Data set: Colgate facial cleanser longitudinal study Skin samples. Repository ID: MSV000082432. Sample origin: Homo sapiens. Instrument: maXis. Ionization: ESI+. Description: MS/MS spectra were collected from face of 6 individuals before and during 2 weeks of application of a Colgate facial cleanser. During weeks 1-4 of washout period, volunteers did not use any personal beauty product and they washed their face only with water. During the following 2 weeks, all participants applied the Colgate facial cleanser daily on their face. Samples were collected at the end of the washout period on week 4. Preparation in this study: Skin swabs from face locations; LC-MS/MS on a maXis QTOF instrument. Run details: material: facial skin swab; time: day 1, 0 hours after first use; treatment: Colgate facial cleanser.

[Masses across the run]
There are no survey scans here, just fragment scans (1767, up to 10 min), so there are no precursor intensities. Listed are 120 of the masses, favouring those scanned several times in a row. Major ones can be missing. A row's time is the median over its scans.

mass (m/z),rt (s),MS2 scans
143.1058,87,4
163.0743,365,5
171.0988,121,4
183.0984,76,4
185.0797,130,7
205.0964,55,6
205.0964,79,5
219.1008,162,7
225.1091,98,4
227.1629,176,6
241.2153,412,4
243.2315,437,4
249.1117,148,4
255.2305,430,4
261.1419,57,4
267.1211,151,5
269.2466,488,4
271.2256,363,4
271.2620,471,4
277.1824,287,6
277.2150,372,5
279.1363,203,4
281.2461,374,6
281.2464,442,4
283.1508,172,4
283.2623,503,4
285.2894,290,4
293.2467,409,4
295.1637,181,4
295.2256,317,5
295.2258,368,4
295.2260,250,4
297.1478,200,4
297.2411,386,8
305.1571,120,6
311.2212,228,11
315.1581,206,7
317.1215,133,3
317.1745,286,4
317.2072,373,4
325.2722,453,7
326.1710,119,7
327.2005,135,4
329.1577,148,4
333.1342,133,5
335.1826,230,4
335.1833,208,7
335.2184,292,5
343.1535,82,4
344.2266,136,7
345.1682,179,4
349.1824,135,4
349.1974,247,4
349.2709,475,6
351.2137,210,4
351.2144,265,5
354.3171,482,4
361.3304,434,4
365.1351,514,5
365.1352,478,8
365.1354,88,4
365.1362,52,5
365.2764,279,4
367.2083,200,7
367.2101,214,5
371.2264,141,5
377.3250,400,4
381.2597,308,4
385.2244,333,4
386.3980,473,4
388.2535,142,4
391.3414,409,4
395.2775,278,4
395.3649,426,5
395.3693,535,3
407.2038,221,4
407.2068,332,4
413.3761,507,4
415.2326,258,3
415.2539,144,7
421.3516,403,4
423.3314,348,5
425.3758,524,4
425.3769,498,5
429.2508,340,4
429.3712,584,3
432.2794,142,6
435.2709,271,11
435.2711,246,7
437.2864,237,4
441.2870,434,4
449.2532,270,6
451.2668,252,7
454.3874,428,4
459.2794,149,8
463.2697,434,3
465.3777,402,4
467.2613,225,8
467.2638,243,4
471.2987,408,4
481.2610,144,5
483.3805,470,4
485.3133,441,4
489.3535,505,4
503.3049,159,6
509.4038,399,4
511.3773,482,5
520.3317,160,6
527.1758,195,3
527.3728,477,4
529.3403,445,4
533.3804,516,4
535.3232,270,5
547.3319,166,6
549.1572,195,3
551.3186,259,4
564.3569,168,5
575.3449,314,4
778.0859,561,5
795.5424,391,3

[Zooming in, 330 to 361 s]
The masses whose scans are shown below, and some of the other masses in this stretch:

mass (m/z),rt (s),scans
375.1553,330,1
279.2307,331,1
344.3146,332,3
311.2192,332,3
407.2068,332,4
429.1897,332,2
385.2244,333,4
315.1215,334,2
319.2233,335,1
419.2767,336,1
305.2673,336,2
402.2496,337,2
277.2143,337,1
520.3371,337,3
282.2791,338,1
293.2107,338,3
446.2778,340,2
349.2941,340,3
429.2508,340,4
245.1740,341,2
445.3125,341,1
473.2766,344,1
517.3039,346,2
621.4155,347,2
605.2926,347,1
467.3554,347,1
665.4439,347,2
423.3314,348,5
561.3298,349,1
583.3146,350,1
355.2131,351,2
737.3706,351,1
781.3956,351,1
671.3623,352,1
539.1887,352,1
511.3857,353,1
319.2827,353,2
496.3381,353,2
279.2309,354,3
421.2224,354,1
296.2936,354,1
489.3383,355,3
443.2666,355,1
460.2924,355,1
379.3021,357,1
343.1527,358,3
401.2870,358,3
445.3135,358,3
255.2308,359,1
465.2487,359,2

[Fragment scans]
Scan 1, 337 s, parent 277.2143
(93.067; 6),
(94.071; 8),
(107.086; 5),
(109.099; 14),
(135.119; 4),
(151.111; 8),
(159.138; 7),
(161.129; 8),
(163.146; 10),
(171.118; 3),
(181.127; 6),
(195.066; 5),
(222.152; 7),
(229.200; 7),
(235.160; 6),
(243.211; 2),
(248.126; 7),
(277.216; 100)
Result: Composition C18H29O2+; not identified further. A better scan would help confirm this.

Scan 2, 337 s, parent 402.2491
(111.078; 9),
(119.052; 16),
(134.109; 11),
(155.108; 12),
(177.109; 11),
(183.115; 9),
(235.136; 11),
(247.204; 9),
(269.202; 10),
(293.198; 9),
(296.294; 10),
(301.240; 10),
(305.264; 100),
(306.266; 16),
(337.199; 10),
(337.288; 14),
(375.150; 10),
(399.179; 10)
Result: Ion formula probably C17H40NO7S+. A better scan would help confirm this.

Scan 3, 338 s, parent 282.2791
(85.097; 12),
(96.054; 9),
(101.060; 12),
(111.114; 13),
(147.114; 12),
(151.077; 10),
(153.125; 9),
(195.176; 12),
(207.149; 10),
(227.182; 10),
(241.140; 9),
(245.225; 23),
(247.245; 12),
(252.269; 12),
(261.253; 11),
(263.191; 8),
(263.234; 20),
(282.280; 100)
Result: Ion formula probably C18H36NO+. A better scan would help confirm this.

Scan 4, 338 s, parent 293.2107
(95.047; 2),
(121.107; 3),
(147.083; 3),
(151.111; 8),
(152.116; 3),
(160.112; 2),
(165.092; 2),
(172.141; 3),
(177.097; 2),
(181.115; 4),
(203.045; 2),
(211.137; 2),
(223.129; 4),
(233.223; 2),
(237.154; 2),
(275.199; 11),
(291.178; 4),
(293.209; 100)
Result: Likely formula C18H28O3 ([M+H]+, ion C18H29O3+).

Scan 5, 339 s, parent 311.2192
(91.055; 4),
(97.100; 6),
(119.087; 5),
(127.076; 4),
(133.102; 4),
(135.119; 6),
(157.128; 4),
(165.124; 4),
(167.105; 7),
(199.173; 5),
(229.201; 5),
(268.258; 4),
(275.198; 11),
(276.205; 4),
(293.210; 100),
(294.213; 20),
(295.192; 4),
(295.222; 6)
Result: Ion formula probably C18H31O4+. Confidence 0.58.
Peak assignments: 295.192 = C17H27O4+ loss of CH4; 293.210 = C18H29O3+ loss of H2O; 275.198 = C18H27O2+ loss of 2 H2O; 119.087 = C9H11+; 97.100 = C7H13+; 91.055 = C7H7+

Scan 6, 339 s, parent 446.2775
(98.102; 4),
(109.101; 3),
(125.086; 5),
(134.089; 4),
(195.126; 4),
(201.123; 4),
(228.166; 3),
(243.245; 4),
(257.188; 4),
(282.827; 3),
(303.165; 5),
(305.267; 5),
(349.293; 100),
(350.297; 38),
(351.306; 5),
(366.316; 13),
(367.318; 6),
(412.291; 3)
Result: Ion formula probably C19H44NO8S+. Another ion of the same compound would help confirm this. Confidence 0.88.
Peak assignments: 349.293 = C19H41O5+ loss of H3NO3S; 305.267 = C17H37O4+

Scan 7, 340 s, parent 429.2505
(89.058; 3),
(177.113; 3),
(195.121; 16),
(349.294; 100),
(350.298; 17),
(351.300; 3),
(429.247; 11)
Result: [M+H]+ of C19H40O8S; a weak lead is CCCCCCCCCCCOCCOCCOCCOCCOS(=O)(=O)O or something close to it. Confidence 0.54. Class: Organic sulfuric acids and derivatives.
Peak assignments: 429.247 = C19H41O8S+ precursor; 349.294 = C19H41O5+ loss of SO3

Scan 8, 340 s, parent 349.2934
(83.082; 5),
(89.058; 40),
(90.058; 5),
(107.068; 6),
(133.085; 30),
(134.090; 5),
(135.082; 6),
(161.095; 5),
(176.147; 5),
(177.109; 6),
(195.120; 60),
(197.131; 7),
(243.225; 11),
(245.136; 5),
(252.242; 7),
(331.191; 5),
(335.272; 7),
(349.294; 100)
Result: Ion formula probably C19H41O5+. A better scan would help confirm this.

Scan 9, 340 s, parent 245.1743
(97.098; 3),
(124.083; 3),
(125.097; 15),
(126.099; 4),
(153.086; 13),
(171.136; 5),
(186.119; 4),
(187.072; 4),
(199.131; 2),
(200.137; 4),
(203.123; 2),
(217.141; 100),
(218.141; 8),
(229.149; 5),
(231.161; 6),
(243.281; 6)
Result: Composition C13H25O4+; not identified further. A better scan would help confirm this. Some main peaks are unassigned, so the spectrum may be mixed.

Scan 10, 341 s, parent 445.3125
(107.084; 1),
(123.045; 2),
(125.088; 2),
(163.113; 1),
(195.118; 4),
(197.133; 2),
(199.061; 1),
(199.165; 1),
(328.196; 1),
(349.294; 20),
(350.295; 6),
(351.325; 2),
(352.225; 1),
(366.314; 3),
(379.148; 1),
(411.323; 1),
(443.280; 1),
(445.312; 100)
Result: Likely formula C22H46O7 ([M+Na]+, ion C22H46NaO7+). Another ion of the same compound would help confirm this. Confidence 0.73.
Peak assignments: 445.312 = C22H46NaO7+ precursor; 349.294 = C19H41O5+ loss of C3H5NaO2; 197.133 = C15H17+; 163.113 = C11H15O+; 123.045 = C7H7O2+

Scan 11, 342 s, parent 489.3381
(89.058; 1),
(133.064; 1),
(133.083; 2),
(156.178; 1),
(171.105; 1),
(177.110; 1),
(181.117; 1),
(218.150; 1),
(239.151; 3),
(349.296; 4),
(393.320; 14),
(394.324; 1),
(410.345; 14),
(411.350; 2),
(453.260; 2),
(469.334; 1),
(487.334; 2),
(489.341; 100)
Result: Ion formula probably C24H50NaO8+. Another ion of the same compound would help confirm this.

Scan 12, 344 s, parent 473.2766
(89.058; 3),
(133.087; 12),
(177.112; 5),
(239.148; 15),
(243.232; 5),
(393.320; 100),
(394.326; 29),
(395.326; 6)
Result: Likely formula C21H44O9S ([M+H]+, ion C21H45O9S+). Confidence 0.89. Class: Organic sulfuric acids and derivatives.
Peak assignments: 393.320 = C21H45O6+ loss of SO3; 243.232 = C15H31O2+; 177.112 = C8H17O4+; 133.087 = C6H13O3+
Chance of each structure for C21H44O9S [M+H]+: CCCCCCCCCCCOCCOCCOCCOCCOCCOS(=O)(=O)O (in silico), p=0.20; something else, p=0.80

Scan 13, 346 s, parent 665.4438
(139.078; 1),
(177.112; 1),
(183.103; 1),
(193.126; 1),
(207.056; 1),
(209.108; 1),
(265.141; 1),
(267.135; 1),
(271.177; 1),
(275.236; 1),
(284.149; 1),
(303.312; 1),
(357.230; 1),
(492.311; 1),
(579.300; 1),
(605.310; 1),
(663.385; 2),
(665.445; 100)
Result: Ion formula probably C32H66NaO12+. Another ion of the same compound would help confirm this.

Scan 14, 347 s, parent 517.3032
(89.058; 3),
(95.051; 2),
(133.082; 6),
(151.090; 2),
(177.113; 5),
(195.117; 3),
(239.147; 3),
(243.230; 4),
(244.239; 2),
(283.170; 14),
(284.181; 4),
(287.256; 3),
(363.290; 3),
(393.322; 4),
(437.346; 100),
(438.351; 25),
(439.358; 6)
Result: Likely formula C23H48O10S ([M+H]+, ion C23H49O10S+). Confidence 0.88. Class: Organic sulfuric acids and derivatives.
Peak assignments: 437.346 = C23H49O7+ loss of SO3; 177.113 = C8H17O4+
Chance of each structure for C23H48O10S [M+H]+: CCCCCCCCCCCOCCOCCOCCOCCOCCOCCOS(=O)(=O)O (in silico), p=0.18; something else, p=0.82

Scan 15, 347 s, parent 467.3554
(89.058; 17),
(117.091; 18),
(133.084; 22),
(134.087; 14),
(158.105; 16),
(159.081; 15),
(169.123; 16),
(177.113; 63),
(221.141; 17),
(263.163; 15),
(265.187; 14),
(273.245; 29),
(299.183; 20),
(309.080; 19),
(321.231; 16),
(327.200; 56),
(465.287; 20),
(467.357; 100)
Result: Ion formula probably C24H51O8+.

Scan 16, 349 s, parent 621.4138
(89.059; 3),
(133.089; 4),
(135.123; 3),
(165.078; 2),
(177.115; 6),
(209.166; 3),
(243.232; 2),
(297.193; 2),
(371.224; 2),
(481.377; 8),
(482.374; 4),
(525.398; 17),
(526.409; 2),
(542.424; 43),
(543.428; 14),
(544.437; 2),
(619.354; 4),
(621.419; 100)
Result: Ion formula probably C30H62NaO11+. Another ion of the same compound would help confirm this.

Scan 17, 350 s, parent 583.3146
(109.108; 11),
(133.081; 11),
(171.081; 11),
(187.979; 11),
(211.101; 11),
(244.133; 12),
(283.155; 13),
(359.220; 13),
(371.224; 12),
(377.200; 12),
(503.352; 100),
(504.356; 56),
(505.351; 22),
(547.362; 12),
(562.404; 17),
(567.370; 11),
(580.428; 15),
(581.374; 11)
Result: Ion formula probably C25H52NaO11S+. Another ion of the same compound would help confirm this.

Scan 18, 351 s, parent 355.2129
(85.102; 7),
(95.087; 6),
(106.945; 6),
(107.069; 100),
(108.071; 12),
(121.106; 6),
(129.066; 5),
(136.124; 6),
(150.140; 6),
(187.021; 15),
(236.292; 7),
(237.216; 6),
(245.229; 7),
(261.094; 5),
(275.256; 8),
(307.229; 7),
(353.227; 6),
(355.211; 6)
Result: Ion formula probably C16H35O6S+. A better scan would help confirm this. Confidence 0.69.
Peak assignments: 355.211 = C16H35O6S+ precursor; 275.256 = C16H35O3+ loss of SO3; 107.069 = C4H11O3+
Chance of each structure for C16H34O6S [M+H]+: 2-(2-dodecoxyethoxy)ethyl hydrogen sulfate, CCCCCCCCCCCCOCCOCCOS(=O)(=O)O, p=0.24; dodecyl 2-(2-hydroxyethoxy)ethyl sulfate, CCCCCCCCCCCCOS(=O)(=O)OCCOCCO, p=0.09; something else, p=0.67

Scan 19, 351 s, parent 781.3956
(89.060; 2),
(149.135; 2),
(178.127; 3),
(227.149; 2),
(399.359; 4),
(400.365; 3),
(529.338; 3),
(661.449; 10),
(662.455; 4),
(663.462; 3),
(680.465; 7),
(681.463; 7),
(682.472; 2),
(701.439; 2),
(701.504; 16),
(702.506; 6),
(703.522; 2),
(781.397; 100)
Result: Mass differences fit SO3 to 701.439. Small ions: 89.060 C4H9O2+. No confident formula. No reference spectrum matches.

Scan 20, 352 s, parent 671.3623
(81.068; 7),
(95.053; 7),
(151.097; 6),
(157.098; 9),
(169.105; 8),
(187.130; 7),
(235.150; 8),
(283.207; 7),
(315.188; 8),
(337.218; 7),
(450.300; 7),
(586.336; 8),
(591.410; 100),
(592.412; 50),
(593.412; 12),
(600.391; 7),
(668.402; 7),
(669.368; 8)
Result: Ion formula probably C29H60NaO13S+. Another ion of the same compound would help confirm this. Confidence 0.64.
Peak assignments: 591.410 = C29H60NaO10+ loss of SO3; 169.105 = C10H17S+; 151.097 = C6H15O4+

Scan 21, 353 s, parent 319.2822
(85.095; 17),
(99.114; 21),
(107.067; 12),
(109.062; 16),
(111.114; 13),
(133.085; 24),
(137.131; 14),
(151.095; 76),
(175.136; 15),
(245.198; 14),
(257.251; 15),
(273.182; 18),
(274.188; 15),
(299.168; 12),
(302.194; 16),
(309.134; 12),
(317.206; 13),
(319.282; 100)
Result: Composition C18H39O4+; not identified further. A better scan would help confirm this. Some main peaks are unassigned, so the spectrum may be mixed.

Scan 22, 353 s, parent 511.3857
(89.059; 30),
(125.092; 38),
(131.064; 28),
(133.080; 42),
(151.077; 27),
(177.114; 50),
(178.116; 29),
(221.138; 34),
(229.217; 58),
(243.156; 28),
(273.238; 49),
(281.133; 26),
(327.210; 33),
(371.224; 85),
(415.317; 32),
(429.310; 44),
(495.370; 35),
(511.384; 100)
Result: Ion formula probably C26H55O9+. A better scan would help confirm this. Some main peaks are unassigned, so the spectrum may be mixed.

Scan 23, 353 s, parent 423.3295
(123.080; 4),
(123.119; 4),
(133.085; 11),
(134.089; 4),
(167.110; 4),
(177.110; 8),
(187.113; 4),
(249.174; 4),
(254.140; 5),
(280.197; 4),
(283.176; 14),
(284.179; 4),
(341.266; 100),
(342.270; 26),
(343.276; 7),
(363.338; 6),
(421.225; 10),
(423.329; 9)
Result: Likely formula C22H46O7 ([M+H]+, ion C22H47O7+). A better scan would help confirm this. Confidence 0.78.
Peak assignments: 423.329 = C22H47O7+ precursor; 341.266 = C20H37O4+; 283.176 = C12H27O7+; 133.085 = C6H13O3+
Chance of each structure for C22H46O7 [M+H]+: CCCCCCCCCCOCCOCCOCCOCCOCCOCCO, p=0.27; OCCCCCCCCCCCCOCCOCCOCCOCCOCCO, p=0.06; CCCCCC(CCCC)OCCOCCOCCOCCOCCOCCO, p=0.03; something else, p=0.64

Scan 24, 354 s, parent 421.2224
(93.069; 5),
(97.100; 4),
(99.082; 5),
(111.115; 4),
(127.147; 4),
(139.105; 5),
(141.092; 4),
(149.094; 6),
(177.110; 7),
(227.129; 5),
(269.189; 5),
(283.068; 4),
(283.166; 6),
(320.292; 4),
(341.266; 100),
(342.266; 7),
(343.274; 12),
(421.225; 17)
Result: Likely formula C18H38O7S ([M+Na]+, ion C18H38NaO7S+). Confidence 0.83. Class: Organic sulfuric acids and derivatives. A better scan would help confirm this.
Peak assignments: 421.225 = C18H38NaO7S+ precursor; 341.266 = C18H38NaO4+ loss of SO3; 227.129 = C12H19O4+; 177.110 = C8H17O4+; 141.092 = C8H13O2+; 127.147 = C9H19+; 97.100 = C7H13+; 93.069 = C7H9+
Chance of each structure for C18H38O7S [M+Na]+: 2-[2-(2-dodecoxyethoxy)ethoxy]ethyl hydrogen sulfate, CCCCCCCCCCCCOCCOCCOCCOS(=O)(=O)O, p=0.37; something else, p=0.63

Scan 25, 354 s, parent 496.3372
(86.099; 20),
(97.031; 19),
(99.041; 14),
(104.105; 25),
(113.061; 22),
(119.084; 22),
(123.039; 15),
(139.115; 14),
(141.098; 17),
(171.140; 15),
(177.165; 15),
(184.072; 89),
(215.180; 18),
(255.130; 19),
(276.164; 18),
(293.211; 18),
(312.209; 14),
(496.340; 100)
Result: Ion formula probably C24H51NO7P+.

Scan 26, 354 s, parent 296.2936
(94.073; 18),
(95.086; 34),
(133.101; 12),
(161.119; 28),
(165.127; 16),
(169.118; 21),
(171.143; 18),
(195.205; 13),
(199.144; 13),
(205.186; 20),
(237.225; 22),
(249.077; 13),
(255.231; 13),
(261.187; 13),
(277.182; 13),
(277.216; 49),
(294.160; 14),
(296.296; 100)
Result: Ion formula probably C19H38NO+. A better scan would help confirm this. Some main peaks are unassigned, so the spectrum may be mixed.

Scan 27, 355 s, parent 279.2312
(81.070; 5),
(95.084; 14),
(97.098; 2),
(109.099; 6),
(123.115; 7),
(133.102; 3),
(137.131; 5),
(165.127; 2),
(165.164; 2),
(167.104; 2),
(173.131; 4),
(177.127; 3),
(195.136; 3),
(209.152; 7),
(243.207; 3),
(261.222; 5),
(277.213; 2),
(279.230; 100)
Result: Composition C18H31O2+; not identified further. A better scan would help confirm this.

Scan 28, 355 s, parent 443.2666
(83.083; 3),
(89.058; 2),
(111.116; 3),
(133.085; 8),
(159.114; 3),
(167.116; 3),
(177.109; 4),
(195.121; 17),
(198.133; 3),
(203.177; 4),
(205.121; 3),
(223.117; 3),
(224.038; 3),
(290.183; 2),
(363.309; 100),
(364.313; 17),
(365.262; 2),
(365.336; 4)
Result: Ion formula probably C20H43O8S+. A better scan would help confirm this. Confidence 0.71.
Peak assignments: 363.309 = C20H43O5+ loss of SO3; 133.085 = C6H13O3+
Chance of each structure for C20H42O8S [M+H]+: CCCCCCCCCCCCOCCOCCOCCOCCOS(=O)(=O)O, p=0.24; CCCCCCCCCCOCCOCCOCCOCCCCOS(=O)(=O)O, p=0.04; something else, p=0.72

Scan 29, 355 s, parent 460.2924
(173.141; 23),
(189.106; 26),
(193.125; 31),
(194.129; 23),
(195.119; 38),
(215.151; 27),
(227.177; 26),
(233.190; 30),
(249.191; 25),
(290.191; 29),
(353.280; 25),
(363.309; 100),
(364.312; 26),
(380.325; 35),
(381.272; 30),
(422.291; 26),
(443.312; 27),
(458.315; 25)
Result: Composition C20H46NO8S+; not identified further. Confidence 0.94. Class: Organic sulfuric acids and derivatives. A better scan would help confirm this.
Peak assignments: 363.309 = C20H43O5+ loss of H3NO3S; 233.190 = C16H25O+; 195.119 = C12H19S+; 193.125 = C9H21O2S+

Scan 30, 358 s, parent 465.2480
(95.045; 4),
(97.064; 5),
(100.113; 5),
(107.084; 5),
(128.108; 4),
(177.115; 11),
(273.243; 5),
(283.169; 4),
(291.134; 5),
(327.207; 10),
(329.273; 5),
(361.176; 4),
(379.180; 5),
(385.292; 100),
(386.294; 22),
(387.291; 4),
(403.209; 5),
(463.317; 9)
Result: [M+Na]+ of C20H42O8S; a weak lead is CCCCCCCCCCCCOCCOCCOCCOCCOS(=O)(=O)O or something close to it. A better scan would help confirm this. Confidence 0.60.
Peak assignments: 403.209 = C18H36NaO6S+ loss of C2H6O2; 385.292 = C20H42NaO5+ loss of SO3; 273.243 = C16H33O3+; 97.064 = C6H9O+

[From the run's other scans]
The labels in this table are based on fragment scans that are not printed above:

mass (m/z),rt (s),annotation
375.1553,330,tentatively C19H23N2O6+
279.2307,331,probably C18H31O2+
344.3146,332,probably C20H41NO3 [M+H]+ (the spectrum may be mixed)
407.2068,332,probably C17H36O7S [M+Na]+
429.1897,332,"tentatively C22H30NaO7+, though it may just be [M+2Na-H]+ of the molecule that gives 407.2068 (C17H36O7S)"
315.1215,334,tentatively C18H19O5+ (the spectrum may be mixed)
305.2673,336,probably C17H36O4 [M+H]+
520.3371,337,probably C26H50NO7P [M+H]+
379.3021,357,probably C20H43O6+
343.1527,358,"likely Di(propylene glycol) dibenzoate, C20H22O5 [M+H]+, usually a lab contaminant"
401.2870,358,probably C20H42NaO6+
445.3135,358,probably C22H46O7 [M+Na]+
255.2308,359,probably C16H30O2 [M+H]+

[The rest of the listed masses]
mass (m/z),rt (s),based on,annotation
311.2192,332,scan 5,tentatively C18H31O4+
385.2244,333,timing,probably [M+H]+ of the molecule that gives 407.2068 (C17H36O7S)
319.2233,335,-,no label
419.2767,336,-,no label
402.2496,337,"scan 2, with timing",probably [M+NH4]+ of the molecule that gives 407.2068 (C17H36O7S)
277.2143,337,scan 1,probably C18H29O2+
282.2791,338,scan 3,tentatively C18H36NO+
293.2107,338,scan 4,probably C18H28O3 [M+H]+
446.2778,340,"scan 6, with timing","probably [M+NH4]+ of the molecule that gives 429.2508 (tentatively CCCCCCCCCCCOCCOCCOCCOCCOS(=O)(=O)O or an isomer), usually a lab contaminant"
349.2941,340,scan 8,tentatively C19H41O5+
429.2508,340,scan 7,"tentatively CCCCCCCCCCCOCCOCCOCCOCCOS(=O)(=O)O or an isomer, C19H40O8S [M+H]+, usually a lab contaminant"
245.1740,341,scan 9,probably C13H25O4+ (the spectrum may be mixed)
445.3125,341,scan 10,probably C22H46O7 [M+Na]+
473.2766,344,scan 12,"probably C21H44O9S [M+H]+, in a PEG-type series, so probably a contaminant"
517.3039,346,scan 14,"probably C23H48O10S [M+H]+, in a PEG-type series, so probably a contaminant"
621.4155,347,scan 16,tentatively C30H62NaO11+
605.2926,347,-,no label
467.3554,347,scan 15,tentatively C24H51O8+
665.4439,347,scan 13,tentatively C32H66NaO12+
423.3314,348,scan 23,probably C22H46O7 [M+H]+
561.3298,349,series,"probably an ethoxylated polymer, one of a series 44.026 Da apart in neutral mass"
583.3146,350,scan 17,tentatively C25H52NaO11S+
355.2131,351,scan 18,tentatively C16H35O6S+
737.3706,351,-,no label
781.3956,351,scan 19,no label
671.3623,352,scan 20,tentatively C29H60NaO13S+
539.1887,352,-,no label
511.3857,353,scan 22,tentatively C26H55O9+ (the spectrum may be mixed)
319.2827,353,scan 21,probably C18H39O4+ (the spectrum may be mixed)
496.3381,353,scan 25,tentatively C24H51NO7P+
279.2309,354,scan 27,probably C18H31O2+
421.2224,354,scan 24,probably C18H38O7S [M+Na]+
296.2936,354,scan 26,tentatively C19H38NO+ (the spectrum may be mixed)
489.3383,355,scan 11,tentatively C24H50NaO8+
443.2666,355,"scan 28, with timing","probably [M+H]+ of the molecule that gives 465.2487 (tentatively CCCCCCCCCCCCOCCOCCOCCOCCOS(=O)(=O)O or an isomer), usually a lab contaminant"
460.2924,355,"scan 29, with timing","probably [M+NH4]+ of the molecule that gives 465.2487 (tentatively CCCCCCCCCCCCOCCOCCOCCOCCOS(=O)(=O)O or an isomer), usually a lab contaminant"
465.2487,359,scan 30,"tentatively CCCCCCCCCCCCOCCOCCOCCOCCOS(=O)(=O)O or an isomer, C20H42O8S [M+Na]+, usually a lab contaminant"

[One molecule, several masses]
- At 332 s, 3 masses probably come from one molecule, C17H36O7S: 407.2068 [M+Na]+, 385.2244 [M+H]+ and 402.2496 [M+NH4]+.
- At 340 s, 2 masses probably come from one molecule, tentatively CCCCCCCCCCCOCCOCCOCCOCCOS(=O)(=O)O or an isomer (C19H40O8S), usually a lab contaminant: 429.2508 [M+H]+ and 446.2778 [M+NH4]+.
- At 359 s, 3 masses probably come from one molecule, tentatively CCCCCCCCCCCCOCCOCCOCCOCCOS(=O)(=O)O or an isomer (C20H42O8S), usually a lab contaminant: 465.2487 [M+Na]+, 443.2666 [M+H]+ and 460.2924 [M+NH4]+.